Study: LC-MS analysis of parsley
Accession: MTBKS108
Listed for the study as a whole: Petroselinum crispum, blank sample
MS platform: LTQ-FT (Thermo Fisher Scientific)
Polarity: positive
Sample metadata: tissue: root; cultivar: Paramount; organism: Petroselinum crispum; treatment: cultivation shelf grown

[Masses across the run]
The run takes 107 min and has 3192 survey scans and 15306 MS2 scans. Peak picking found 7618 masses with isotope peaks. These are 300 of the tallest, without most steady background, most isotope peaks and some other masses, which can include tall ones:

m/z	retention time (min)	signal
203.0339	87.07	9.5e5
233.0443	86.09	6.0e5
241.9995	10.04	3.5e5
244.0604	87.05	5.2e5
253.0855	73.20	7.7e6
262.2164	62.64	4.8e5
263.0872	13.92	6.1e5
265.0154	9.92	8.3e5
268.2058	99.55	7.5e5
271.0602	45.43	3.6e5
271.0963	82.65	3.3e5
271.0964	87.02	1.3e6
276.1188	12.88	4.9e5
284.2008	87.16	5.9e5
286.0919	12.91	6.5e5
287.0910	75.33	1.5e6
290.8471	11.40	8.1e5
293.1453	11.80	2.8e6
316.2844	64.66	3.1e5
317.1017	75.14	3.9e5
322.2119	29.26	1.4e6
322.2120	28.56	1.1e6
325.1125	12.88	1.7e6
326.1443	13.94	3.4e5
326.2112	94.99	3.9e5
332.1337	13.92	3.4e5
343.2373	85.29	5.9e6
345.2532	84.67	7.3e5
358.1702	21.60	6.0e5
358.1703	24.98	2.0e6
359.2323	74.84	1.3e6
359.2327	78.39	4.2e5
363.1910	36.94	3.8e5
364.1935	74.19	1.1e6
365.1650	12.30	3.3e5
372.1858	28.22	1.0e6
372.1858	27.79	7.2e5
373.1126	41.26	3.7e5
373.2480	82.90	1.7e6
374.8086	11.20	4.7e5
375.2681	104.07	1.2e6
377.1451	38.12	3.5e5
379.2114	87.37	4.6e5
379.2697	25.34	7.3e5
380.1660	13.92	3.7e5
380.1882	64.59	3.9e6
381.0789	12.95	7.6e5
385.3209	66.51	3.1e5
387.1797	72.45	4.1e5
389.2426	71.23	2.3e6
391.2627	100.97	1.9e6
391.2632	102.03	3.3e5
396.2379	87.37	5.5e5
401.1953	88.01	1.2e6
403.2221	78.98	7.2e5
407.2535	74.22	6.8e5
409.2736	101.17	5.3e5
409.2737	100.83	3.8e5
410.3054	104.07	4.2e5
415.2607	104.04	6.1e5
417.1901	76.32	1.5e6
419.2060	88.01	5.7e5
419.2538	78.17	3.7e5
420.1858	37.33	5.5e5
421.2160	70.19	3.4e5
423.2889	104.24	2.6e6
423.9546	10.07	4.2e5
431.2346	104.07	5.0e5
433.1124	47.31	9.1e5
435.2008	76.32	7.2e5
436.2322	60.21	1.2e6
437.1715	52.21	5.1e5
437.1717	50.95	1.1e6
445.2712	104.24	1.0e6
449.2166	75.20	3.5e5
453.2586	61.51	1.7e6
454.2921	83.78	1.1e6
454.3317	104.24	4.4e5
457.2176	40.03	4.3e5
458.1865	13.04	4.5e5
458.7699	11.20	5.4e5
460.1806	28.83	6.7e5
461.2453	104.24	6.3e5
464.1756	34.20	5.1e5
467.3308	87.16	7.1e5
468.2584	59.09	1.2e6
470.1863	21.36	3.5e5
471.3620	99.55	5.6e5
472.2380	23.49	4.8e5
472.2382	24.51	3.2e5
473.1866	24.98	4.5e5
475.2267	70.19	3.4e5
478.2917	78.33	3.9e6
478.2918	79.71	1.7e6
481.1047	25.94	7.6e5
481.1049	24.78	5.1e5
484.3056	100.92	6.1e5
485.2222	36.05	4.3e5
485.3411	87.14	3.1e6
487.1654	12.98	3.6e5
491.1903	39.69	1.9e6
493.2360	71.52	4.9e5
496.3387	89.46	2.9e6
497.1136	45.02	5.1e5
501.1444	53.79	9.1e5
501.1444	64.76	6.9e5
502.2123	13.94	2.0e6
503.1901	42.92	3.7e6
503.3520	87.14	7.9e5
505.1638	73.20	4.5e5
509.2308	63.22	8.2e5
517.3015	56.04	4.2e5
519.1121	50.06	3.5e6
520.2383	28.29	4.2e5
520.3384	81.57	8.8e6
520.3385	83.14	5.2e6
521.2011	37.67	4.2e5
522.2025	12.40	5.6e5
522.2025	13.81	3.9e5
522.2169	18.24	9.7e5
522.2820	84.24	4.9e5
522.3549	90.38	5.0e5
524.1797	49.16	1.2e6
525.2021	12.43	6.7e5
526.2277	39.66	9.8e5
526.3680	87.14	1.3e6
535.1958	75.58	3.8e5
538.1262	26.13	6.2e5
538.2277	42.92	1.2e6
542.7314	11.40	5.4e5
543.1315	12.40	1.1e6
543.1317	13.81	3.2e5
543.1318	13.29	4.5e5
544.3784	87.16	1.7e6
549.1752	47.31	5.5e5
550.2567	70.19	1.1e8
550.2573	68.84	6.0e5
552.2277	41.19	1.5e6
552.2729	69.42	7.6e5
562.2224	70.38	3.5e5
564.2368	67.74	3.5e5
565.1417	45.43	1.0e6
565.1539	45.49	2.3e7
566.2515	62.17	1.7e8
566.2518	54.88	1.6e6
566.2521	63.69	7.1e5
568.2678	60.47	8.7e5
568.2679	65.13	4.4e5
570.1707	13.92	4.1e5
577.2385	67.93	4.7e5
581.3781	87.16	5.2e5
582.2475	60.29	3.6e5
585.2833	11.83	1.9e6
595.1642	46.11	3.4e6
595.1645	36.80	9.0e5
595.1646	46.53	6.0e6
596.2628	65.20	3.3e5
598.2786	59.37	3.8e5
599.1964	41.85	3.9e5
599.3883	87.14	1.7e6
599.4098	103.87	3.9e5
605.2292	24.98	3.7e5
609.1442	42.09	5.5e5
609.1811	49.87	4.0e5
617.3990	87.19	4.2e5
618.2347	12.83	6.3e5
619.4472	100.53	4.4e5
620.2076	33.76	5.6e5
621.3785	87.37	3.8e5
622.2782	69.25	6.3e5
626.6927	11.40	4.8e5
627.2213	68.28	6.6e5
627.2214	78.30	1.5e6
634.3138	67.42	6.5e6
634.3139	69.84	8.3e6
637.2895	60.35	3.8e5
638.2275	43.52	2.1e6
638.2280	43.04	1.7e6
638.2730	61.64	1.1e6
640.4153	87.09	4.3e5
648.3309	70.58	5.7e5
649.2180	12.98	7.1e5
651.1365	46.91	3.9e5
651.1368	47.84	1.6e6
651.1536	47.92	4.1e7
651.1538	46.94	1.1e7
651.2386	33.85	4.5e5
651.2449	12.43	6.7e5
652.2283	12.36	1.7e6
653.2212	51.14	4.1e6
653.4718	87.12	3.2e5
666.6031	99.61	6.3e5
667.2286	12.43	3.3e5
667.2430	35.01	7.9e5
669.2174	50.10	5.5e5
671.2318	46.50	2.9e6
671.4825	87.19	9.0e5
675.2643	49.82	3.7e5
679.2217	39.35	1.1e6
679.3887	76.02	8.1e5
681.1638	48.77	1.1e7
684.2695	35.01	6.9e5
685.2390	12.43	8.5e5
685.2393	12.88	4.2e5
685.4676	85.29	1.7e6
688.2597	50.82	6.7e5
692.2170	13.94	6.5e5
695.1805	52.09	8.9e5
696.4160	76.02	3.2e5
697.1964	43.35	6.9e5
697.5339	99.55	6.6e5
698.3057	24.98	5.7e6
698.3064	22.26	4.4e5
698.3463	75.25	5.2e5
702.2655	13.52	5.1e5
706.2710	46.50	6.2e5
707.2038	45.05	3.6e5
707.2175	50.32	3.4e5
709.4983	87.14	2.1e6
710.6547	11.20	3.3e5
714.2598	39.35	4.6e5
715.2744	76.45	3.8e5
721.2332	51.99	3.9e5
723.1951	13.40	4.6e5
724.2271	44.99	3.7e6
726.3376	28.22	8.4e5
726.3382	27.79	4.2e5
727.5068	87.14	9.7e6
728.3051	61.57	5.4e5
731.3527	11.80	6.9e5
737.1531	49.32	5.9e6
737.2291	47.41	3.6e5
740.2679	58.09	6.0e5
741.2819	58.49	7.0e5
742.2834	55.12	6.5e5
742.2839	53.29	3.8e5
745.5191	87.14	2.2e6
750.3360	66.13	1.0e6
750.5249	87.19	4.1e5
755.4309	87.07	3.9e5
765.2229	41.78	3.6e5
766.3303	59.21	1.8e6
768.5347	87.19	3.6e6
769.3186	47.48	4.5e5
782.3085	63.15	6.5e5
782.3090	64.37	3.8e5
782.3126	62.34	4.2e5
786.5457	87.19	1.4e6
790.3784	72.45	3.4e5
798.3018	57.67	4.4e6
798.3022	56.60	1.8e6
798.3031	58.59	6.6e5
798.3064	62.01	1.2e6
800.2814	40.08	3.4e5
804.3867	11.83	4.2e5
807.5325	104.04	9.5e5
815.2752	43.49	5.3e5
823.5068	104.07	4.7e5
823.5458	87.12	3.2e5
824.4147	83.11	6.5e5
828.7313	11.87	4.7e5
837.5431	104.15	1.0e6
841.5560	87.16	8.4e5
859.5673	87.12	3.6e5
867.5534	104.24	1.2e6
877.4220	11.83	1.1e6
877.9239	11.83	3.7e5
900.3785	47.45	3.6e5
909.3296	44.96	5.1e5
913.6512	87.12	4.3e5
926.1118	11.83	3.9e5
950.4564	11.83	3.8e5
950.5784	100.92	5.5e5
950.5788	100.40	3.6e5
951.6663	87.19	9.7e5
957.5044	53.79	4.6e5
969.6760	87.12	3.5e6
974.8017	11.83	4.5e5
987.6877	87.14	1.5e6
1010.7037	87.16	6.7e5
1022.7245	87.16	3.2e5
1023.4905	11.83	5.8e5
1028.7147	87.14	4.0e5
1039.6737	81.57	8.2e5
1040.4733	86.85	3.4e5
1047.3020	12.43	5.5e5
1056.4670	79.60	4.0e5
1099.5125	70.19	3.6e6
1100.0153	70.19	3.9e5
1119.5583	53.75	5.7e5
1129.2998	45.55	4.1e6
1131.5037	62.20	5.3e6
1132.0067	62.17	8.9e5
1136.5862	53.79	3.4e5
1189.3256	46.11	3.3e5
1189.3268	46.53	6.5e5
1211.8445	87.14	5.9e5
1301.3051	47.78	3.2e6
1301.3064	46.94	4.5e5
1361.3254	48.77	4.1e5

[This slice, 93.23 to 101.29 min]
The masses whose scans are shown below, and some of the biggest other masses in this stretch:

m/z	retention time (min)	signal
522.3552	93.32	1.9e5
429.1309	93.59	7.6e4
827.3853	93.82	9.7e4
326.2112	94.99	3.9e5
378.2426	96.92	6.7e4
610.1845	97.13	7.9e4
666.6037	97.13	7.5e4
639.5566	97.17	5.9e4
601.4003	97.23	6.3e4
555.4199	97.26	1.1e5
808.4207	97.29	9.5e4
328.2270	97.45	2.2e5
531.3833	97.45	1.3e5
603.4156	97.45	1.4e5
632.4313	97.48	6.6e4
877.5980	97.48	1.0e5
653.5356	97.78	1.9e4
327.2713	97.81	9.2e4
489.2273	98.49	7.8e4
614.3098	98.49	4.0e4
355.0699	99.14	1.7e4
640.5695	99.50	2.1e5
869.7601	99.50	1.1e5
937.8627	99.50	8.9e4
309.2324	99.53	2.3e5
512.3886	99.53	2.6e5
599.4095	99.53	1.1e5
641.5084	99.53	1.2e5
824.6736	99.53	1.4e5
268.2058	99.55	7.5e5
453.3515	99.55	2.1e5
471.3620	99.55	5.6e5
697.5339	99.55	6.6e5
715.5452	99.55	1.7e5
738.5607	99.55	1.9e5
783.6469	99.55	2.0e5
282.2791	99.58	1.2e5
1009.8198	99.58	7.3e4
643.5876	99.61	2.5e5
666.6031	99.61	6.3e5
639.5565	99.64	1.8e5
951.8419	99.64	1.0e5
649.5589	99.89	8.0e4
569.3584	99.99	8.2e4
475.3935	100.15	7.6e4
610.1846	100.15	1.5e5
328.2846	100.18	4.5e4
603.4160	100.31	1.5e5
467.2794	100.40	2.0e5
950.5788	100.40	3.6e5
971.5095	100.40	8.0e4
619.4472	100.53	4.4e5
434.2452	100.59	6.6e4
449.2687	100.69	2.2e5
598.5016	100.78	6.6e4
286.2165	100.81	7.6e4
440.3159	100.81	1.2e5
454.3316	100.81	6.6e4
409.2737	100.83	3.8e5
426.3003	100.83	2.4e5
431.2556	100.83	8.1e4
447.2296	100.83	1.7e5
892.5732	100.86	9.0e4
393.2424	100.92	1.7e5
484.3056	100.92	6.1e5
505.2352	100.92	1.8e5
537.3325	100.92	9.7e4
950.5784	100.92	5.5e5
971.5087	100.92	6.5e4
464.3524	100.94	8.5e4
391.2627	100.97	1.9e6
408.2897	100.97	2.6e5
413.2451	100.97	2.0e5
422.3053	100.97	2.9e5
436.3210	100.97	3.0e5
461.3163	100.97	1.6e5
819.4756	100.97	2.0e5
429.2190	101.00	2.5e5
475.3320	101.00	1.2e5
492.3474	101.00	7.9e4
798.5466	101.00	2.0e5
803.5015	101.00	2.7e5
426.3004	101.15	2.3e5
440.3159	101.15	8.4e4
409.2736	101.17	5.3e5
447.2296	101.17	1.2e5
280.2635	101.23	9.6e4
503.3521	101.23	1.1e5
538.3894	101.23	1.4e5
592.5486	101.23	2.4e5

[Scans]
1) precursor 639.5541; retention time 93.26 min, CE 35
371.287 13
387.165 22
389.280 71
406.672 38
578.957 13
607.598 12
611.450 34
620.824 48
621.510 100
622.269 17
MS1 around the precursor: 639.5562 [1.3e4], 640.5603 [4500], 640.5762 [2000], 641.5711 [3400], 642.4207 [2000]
Ion formula probably C39H75O6+. A better scan would help confirm this. Much of the strong signal is not assigned to this ion.

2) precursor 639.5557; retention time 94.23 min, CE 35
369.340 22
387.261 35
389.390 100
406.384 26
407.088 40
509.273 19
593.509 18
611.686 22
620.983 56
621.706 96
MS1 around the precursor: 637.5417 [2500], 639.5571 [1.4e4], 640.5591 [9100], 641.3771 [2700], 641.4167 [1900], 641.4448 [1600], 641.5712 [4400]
Ion formula probably C39H75O6+. A better scan would help confirm this. Much of the strong signal is not assigned to this ion.

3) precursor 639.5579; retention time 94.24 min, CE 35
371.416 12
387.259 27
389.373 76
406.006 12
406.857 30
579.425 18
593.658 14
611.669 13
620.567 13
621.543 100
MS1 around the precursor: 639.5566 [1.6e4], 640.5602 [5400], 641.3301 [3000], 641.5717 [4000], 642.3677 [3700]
Ion formula probably C39H75O6+. A better scan would help confirm this. Much of the strong signal is not assigned to this ion.

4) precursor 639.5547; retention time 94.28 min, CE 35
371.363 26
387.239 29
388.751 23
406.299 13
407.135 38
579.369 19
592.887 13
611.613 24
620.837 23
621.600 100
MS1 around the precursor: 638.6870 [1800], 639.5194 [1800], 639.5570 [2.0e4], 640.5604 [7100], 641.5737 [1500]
Ion formula probably C39H75O6+. A better scan would help confirm this. Much of the strong signal is not assigned to this ion.

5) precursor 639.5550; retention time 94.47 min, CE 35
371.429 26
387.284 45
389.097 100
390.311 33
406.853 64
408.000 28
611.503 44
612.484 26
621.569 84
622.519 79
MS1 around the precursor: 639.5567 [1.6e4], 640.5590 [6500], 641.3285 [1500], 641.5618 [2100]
Ion formula probably C39H75O6+. A better scan would help confirm this. Much of the strong signal is not assigned to this ion.

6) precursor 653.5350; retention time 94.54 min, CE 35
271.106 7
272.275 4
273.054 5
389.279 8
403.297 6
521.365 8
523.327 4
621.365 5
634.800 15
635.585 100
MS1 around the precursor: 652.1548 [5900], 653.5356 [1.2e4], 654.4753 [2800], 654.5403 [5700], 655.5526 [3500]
Reads as inorganic or metal-containing ion. A better scan would help confirm this. (p = 0.78)

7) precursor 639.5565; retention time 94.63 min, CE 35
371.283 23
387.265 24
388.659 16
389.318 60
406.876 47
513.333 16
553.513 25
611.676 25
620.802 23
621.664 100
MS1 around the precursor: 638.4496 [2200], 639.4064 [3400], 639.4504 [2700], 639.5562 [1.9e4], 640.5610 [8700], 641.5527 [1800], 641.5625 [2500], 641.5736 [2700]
Ion formula probably C39H75O6+. A better scan would help confirm this. Much of the strong signal is not assigned to this ion.

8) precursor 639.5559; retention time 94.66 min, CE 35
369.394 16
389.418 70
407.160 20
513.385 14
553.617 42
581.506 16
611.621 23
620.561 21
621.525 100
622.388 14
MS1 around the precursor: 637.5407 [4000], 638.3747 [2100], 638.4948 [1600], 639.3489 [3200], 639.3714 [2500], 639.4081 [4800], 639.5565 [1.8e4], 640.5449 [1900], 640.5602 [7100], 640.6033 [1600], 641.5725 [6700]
Ion formula probably C39H75O6+. A better scan would help confirm this. Much of the strong signal is not assigned to this ion.

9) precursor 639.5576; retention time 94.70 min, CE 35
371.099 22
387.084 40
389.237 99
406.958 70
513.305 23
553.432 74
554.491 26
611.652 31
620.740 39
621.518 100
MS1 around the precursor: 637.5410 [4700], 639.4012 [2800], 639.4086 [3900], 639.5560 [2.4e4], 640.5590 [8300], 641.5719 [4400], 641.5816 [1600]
Ion formula probably C39H75O6+. A better scan would help confirm this. Much of the strong signal is not assigned to this ion.

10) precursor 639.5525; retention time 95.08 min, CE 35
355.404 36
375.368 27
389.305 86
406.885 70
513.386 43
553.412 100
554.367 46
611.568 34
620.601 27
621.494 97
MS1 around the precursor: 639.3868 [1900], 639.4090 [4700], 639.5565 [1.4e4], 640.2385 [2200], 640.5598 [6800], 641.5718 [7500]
Ion formula probably C39H75O6+. A better scan would help confirm this. Much of the strong signal is not assigned to this ion.

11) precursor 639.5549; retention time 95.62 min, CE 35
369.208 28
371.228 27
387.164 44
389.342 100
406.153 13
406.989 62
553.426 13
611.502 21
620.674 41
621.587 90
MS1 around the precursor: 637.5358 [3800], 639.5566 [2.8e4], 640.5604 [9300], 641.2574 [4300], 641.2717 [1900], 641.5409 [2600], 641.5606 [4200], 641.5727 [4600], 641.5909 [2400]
Ion formula probably C39H75O6+. A better scan would help confirm this. Much of the strong signal is not assigned to this ion.

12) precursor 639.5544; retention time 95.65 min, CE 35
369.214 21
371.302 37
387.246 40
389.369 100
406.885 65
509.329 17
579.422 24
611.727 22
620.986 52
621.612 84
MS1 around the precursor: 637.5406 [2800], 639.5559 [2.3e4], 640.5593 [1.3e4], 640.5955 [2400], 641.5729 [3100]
Ion formula probably C39H75O6+. A better scan would help confirm this. Much of the strong signal is not assigned to this ion.

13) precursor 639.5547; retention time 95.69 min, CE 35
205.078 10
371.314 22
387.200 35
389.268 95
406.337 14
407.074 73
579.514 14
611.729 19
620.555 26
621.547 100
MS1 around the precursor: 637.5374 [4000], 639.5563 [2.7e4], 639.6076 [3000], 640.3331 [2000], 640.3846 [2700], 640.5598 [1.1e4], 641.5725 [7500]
Ion formula probably C39H75O6+. Much of the strong signal is not assigned to this ion.

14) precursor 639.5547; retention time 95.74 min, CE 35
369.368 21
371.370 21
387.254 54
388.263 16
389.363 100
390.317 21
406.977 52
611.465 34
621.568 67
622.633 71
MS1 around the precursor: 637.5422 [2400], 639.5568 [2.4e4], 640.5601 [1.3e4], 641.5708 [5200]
Ion formula probably C39H75O6+. A better scan would help confirm this. Much of the strong signal is not assigned to this ion.

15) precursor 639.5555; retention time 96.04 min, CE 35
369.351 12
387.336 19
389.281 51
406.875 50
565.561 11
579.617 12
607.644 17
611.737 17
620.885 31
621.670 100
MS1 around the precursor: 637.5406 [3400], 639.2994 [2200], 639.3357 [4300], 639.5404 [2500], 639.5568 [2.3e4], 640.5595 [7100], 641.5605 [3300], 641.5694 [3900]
Ion formula probably C39H75O6+. A better scan would help confirm this. Much of the strong signal is not assigned to this ion.

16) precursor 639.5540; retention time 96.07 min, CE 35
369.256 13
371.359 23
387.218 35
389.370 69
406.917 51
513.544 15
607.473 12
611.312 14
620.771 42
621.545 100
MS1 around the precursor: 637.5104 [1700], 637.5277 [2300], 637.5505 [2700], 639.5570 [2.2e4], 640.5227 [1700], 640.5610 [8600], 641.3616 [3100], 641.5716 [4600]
Mass differences fit H2O to 621.545. Ion formula probably C39H75O6+. Much of the strong signal is not assigned to this ion.

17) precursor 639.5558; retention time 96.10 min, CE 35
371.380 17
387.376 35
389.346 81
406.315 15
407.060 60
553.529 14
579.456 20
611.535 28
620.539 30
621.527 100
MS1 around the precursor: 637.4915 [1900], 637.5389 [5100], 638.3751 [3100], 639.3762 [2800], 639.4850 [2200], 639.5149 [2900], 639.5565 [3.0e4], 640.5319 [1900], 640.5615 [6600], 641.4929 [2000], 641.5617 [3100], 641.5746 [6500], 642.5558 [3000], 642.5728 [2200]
Ion formula probably C39H75O6+. A better scan would help confirm this. Much of the strong signal is not assigned to this ion.

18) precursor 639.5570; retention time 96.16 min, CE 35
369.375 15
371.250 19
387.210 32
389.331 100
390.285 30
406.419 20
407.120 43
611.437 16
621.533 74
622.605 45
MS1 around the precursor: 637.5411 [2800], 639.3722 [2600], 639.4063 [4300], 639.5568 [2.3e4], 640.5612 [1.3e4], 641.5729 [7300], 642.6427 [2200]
Ion formula probably C39H75O6+. A better scan would help confirm this. Much of the strong signal is not assigned to this ion.

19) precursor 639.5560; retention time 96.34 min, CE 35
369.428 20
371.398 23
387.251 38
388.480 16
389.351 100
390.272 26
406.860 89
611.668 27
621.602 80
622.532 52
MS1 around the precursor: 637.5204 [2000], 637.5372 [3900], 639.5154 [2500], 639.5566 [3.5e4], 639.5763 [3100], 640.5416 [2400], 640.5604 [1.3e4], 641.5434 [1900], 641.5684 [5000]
Ion formula probably C39H75O6+. A better scan would help confirm this. Much of the strong signal is not assigned to this ion.

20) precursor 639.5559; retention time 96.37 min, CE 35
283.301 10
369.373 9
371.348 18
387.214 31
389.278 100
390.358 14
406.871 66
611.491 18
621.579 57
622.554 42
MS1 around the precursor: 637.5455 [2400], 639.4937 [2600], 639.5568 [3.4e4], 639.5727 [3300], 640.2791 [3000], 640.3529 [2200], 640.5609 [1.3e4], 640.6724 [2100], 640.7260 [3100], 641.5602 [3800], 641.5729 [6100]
Ion formula probably C39H75O6+. A better scan would help confirm this. Much of the strong signal is not assigned to this ion.

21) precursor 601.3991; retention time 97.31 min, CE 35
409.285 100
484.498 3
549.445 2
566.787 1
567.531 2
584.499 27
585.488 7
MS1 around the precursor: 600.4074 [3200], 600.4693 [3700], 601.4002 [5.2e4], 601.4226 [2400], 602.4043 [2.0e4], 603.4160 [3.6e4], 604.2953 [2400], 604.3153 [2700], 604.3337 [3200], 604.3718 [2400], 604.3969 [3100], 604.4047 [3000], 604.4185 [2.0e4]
Ranked ion formulas (unconfirmed): C38H53N2O4+, score 0.14.

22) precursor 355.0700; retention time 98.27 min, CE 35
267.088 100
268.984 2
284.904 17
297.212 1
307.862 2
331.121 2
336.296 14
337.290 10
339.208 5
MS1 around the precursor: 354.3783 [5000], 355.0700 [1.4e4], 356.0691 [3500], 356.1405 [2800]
Reads as siloxane background ion. A better scan would help confirm this. (p = 0.93)

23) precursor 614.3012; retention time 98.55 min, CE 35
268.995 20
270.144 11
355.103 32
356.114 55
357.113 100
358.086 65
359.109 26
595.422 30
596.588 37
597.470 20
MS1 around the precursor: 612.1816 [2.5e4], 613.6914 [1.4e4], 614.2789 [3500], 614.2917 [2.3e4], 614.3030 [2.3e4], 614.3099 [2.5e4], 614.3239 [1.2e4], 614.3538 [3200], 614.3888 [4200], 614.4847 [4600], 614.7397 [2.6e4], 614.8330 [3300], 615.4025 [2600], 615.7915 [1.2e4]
Ranked ion formulas (unconfirmed): C34H43F3N3O2S+, score 0.25. The spectrum may be mixed.

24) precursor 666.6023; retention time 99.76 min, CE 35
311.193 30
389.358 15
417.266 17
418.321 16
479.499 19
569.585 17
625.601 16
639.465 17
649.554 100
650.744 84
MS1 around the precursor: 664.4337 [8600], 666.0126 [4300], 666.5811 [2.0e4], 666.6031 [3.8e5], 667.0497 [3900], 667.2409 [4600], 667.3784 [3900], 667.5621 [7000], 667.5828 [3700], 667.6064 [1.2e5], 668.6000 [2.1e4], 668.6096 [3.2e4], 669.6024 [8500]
Ion formula probably C41H80NO5+. A better scan would help confirm this. Much of the strong signal is not assigned to this ion.

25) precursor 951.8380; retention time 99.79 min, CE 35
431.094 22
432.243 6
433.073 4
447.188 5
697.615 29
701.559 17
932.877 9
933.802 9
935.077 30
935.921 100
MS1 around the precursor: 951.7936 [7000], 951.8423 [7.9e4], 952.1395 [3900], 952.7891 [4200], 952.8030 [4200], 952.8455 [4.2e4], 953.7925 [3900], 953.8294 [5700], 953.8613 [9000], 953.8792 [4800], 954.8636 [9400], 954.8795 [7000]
Ion formula probably C62H111O6+. Much of the strong signal is not assigned to this ion.

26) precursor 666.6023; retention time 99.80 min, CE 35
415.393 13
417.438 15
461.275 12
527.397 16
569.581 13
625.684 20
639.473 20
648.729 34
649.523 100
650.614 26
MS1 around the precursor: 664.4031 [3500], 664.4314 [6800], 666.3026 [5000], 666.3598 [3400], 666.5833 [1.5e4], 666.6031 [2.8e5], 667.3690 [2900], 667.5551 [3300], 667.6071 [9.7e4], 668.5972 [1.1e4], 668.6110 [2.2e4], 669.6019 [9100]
Ion formula probably C41H80NO5+. A better scan would help confirm this. Much of the strong signal is not assigned to this ion.

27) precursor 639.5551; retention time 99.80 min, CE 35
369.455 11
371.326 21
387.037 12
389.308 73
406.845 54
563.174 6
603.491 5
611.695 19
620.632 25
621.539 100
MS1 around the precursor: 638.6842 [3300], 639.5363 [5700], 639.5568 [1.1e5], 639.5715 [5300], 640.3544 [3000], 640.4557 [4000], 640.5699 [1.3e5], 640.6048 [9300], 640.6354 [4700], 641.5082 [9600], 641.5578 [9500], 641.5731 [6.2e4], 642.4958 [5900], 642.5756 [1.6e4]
Ion formula probably C39H75O6+. Much of the strong signal is not assigned to this ion.

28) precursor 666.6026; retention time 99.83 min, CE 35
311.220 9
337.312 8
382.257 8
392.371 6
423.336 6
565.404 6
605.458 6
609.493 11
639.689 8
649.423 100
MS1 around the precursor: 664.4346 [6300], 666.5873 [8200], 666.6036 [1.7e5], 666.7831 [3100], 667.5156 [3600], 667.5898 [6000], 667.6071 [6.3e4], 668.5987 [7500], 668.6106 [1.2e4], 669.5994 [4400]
Ion formula probably C41H80NO5+. A better scan would help confirm this. Much of the strong signal is not assigned to this ion.

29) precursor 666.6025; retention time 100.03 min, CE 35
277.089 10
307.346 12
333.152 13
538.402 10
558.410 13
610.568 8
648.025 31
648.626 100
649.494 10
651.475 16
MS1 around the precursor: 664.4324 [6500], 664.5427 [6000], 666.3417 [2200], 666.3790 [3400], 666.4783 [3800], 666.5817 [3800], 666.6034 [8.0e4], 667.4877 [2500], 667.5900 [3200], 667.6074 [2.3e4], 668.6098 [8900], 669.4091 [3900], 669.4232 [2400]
Ion formula probably C41H80NO5+. A better scan would help confirm this. Much of the strong signal is not assigned to this ion.

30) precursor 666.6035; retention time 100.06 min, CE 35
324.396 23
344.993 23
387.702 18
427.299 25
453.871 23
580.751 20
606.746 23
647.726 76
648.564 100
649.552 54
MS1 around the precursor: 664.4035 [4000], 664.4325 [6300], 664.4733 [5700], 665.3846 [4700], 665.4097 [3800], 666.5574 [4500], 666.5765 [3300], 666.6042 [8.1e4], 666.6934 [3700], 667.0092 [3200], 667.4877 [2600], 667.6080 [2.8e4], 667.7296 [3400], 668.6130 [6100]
Ion formula probably C41H80NO5+. A better scan would help confirm this. Much of the strong signal is not assigned to this ion.

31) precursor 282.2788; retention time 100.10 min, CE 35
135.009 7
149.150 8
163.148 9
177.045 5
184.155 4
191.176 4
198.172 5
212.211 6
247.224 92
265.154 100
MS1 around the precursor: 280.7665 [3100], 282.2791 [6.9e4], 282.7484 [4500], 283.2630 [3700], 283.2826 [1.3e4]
Ion formula probably C18H36NO+. Much of the strong signal is not assigned to this ion.

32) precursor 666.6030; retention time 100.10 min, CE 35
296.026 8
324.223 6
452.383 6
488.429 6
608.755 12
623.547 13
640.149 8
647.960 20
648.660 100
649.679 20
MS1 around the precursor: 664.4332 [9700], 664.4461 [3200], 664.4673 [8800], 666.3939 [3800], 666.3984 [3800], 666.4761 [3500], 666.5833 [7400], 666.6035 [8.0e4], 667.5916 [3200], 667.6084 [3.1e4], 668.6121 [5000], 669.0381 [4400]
Ion formula probably C41H80NO5+. A better scan would help confirm this. Much of the strong signal is not assigned to this ion.

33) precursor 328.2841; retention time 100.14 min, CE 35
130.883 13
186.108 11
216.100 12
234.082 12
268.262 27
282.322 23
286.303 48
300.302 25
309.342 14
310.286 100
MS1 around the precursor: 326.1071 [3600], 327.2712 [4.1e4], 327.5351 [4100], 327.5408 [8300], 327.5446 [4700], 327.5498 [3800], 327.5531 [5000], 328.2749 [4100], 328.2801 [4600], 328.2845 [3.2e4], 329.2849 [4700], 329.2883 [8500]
Ion formula probably C19H38NO3+. Much of the strong signal is not assigned to this ion. The spectrum may be mixed.

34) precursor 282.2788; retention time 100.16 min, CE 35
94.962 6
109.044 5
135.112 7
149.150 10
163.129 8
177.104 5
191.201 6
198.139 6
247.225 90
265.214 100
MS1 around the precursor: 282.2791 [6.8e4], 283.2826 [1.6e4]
Ion formula probably C18H36NO+. A better scan would help confirm this. Much of the strong signal is not assigned to this ion.

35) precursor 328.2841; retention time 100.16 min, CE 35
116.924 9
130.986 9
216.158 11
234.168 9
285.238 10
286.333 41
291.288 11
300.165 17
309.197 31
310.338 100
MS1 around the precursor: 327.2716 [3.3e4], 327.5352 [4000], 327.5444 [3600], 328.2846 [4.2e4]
Composition C19H38NO3+; not identified further. A better scan would help confirm this. Much of the strong signal is not assigned to this ion.

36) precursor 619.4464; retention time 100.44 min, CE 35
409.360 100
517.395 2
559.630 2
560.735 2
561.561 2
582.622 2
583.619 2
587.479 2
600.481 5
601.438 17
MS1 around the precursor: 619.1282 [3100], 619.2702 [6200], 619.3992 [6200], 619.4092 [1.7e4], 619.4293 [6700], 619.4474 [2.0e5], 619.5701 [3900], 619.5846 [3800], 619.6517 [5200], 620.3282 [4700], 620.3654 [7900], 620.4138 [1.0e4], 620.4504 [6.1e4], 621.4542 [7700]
Mass differences fit H2O to 601.438. Ranked ion formulas (unconfirmed): C37H64O5P+, score 0.11.

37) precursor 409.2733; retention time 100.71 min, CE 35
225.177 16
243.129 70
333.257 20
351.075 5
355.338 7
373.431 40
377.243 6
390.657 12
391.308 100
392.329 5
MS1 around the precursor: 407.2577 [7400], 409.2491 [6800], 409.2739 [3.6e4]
Ion formula probably C27H37O3+. A better scan would help confirm this. Much of the strong signal is not assigned to this ion.

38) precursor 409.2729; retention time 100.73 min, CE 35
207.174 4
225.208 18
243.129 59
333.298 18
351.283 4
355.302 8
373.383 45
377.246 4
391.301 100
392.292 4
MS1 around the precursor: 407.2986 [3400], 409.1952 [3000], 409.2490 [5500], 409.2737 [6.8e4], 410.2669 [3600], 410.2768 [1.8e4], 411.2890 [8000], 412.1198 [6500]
Ion formula probably C27H37O3+. A better scan would help confirm this. Much of the strong signal is not assigned to this ion.

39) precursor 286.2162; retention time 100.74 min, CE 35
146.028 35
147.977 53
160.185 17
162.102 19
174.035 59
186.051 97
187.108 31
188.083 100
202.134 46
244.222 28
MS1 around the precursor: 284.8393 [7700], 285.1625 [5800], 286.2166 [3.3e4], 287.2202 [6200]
Ion formula probably C19H28NO+. A better scan would help confirm this. Much of the strong signal is not assigned to this ion.

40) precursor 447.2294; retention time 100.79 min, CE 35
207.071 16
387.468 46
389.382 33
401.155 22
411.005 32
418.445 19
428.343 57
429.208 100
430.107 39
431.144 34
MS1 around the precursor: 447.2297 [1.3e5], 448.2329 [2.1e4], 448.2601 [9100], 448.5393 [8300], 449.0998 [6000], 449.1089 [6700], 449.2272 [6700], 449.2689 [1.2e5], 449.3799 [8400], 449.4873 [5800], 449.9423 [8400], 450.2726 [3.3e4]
Appears at about the same time as scan 37, and the two masses fit one molecule, C27H36O3, as [M+H]+ there and [M+K]+ here. So this ion is probably C27H36KO3+.

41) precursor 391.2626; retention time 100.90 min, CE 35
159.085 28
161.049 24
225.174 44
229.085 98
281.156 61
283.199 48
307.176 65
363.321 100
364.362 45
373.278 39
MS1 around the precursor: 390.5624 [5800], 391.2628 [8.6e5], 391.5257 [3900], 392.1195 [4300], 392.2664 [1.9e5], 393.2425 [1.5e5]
Ion formula probably C27H35O2+. Another ion of the same compound would help confirm this. Much of the strong signal is not assigned to this ion.

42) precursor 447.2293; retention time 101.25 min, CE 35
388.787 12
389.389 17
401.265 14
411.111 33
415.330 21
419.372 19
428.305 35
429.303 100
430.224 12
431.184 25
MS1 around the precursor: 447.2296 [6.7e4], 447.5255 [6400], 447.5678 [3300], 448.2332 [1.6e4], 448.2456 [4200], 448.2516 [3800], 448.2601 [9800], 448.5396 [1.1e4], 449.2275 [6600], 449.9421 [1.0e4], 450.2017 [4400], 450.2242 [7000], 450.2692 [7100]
Ion formula probably C27H36KO3+. Another ion of the same compound would help confirm this. Much of the strong signal is not assigned to this ion.

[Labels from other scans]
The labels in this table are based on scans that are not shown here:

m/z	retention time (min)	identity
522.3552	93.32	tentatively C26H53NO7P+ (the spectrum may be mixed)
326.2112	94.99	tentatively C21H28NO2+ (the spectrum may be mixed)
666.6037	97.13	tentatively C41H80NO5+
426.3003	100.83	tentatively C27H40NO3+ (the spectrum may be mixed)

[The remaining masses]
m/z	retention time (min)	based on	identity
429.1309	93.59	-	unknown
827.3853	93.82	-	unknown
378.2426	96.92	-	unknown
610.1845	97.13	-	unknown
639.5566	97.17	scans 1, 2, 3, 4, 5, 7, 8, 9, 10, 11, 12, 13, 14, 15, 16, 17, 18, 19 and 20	tentatively C39H75O6+ (the spectrum may be mixed)
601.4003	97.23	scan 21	unknown
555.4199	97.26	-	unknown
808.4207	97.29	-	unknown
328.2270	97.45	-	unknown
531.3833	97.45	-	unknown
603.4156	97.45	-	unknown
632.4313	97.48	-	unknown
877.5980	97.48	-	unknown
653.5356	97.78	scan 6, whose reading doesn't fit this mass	unknown
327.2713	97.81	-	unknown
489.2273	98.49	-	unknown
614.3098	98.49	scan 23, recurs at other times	unknown (perhaps background, or a peak's tail)
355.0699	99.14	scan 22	probably a siloxane background ion
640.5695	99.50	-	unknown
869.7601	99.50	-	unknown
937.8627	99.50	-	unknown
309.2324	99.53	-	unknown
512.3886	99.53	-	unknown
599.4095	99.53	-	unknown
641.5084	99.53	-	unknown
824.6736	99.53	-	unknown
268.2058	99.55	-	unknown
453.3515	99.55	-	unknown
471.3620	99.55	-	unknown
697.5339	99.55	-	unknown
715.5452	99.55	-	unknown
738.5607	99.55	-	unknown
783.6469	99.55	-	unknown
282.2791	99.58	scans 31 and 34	tentatively C18H36NO+ (the spectrum may be mixed)
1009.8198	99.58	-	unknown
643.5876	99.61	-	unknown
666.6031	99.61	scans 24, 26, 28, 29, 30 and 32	tentatively C41H80NO5+ (the spectrum may be mixed)
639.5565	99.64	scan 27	tentatively C39H75O6+ (the spectrum may be mixed)
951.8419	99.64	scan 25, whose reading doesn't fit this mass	unknown
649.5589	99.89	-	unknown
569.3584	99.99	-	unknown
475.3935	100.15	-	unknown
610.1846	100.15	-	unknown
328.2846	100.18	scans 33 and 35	tentatively C19H38NO3+ (the spectrum may be mixed)
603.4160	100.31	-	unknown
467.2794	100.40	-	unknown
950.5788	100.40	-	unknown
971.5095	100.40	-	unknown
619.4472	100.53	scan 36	unknown
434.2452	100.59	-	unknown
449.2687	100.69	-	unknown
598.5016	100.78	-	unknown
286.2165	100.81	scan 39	tentatively C19H28NO+ (the spectrum may be mixed)
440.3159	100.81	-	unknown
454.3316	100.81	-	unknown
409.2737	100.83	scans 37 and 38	tentatively C27H37O3+ (the spectrum may be mixed), which with 431.2556 and 447.2296 fits [M+H]+ of C27H36O3
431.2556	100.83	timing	probably [M+Na]+ of the molecule that gives 409.2737 (tentatively C27H36O3)
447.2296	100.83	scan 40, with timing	probably [M+K]+ of the molecule that gives 409.2737 (tentatively C27H36O3)
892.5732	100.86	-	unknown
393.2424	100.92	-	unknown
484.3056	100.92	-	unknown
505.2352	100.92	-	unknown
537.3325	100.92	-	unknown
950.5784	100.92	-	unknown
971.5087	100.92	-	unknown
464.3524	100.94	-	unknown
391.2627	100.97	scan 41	tentatively C27H35O2+ (the spectrum may be mixed), which with 413.2451, 408.2897, 429.2190, 803.5015, 798.5466 and 819.4756 fits [M+H]+ of C27H34O2
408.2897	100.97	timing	probably [M+NH4]+ of the molecule that gives 391.2627 (tentatively C27H34O2)
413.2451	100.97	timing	probably [M+Na]+ of the molecule that gives 391.2627 (tentatively C27H34O2)
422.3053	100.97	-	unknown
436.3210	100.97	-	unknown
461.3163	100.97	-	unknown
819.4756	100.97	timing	probably [2M+K]+ of the molecule that gives 391.2627 (tentatively C27H34O2)
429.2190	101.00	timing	probably [M+K]+ of the molecule that gives 391.2627 (tentatively C27H34O2)
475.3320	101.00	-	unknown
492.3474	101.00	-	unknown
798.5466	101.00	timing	probably [2M+NH4]+ of the molecule that gives 391.2627 (tentatively C27H34O2)
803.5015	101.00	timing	probably [2M+Na]+ of the molecule that gives 391.2627 (tentatively C27H34O2)
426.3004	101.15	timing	probably [M+NH4]+ of the molecule that gives 447.2296 (tentatively C27H36O3)
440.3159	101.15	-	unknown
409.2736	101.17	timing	probably [M+H]+ of the molecule that gives 447.2296 (tentatively C27H36O3)
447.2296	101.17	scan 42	tentatively C27H36KO3+ (the spectrum may be mixed), which with 409.2736 and 426.3004 fits [M+K]+ of C27H36O3
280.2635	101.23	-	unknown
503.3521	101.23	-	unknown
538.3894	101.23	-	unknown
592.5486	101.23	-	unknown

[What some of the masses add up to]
- At 100.83 min, 3 masses probably come from one molecule, C27H36O3: 409.2737 [M+H]+, 431.2556 [M+Na]+ and 447.2296 [M+K]+.
- At 100.97 min, 7 masses probably come from one molecule, C27H34O2: 391.2627 [M+H]+, 413.2451 [M+Na]+, 408.2897 [M+NH4]+, 429.2190 [M+K]+, 803.5015 [2M+Na]+, 798.5466 [2M+NH4]+ and 819.4756 [2M+K]+.
- At 101.17 min, 3 masses probably come from one molecule, C27H36O3: 447.2296 [M+K]+, 409.2736 [M+H]+ and 426.3004 [M+NH4]+.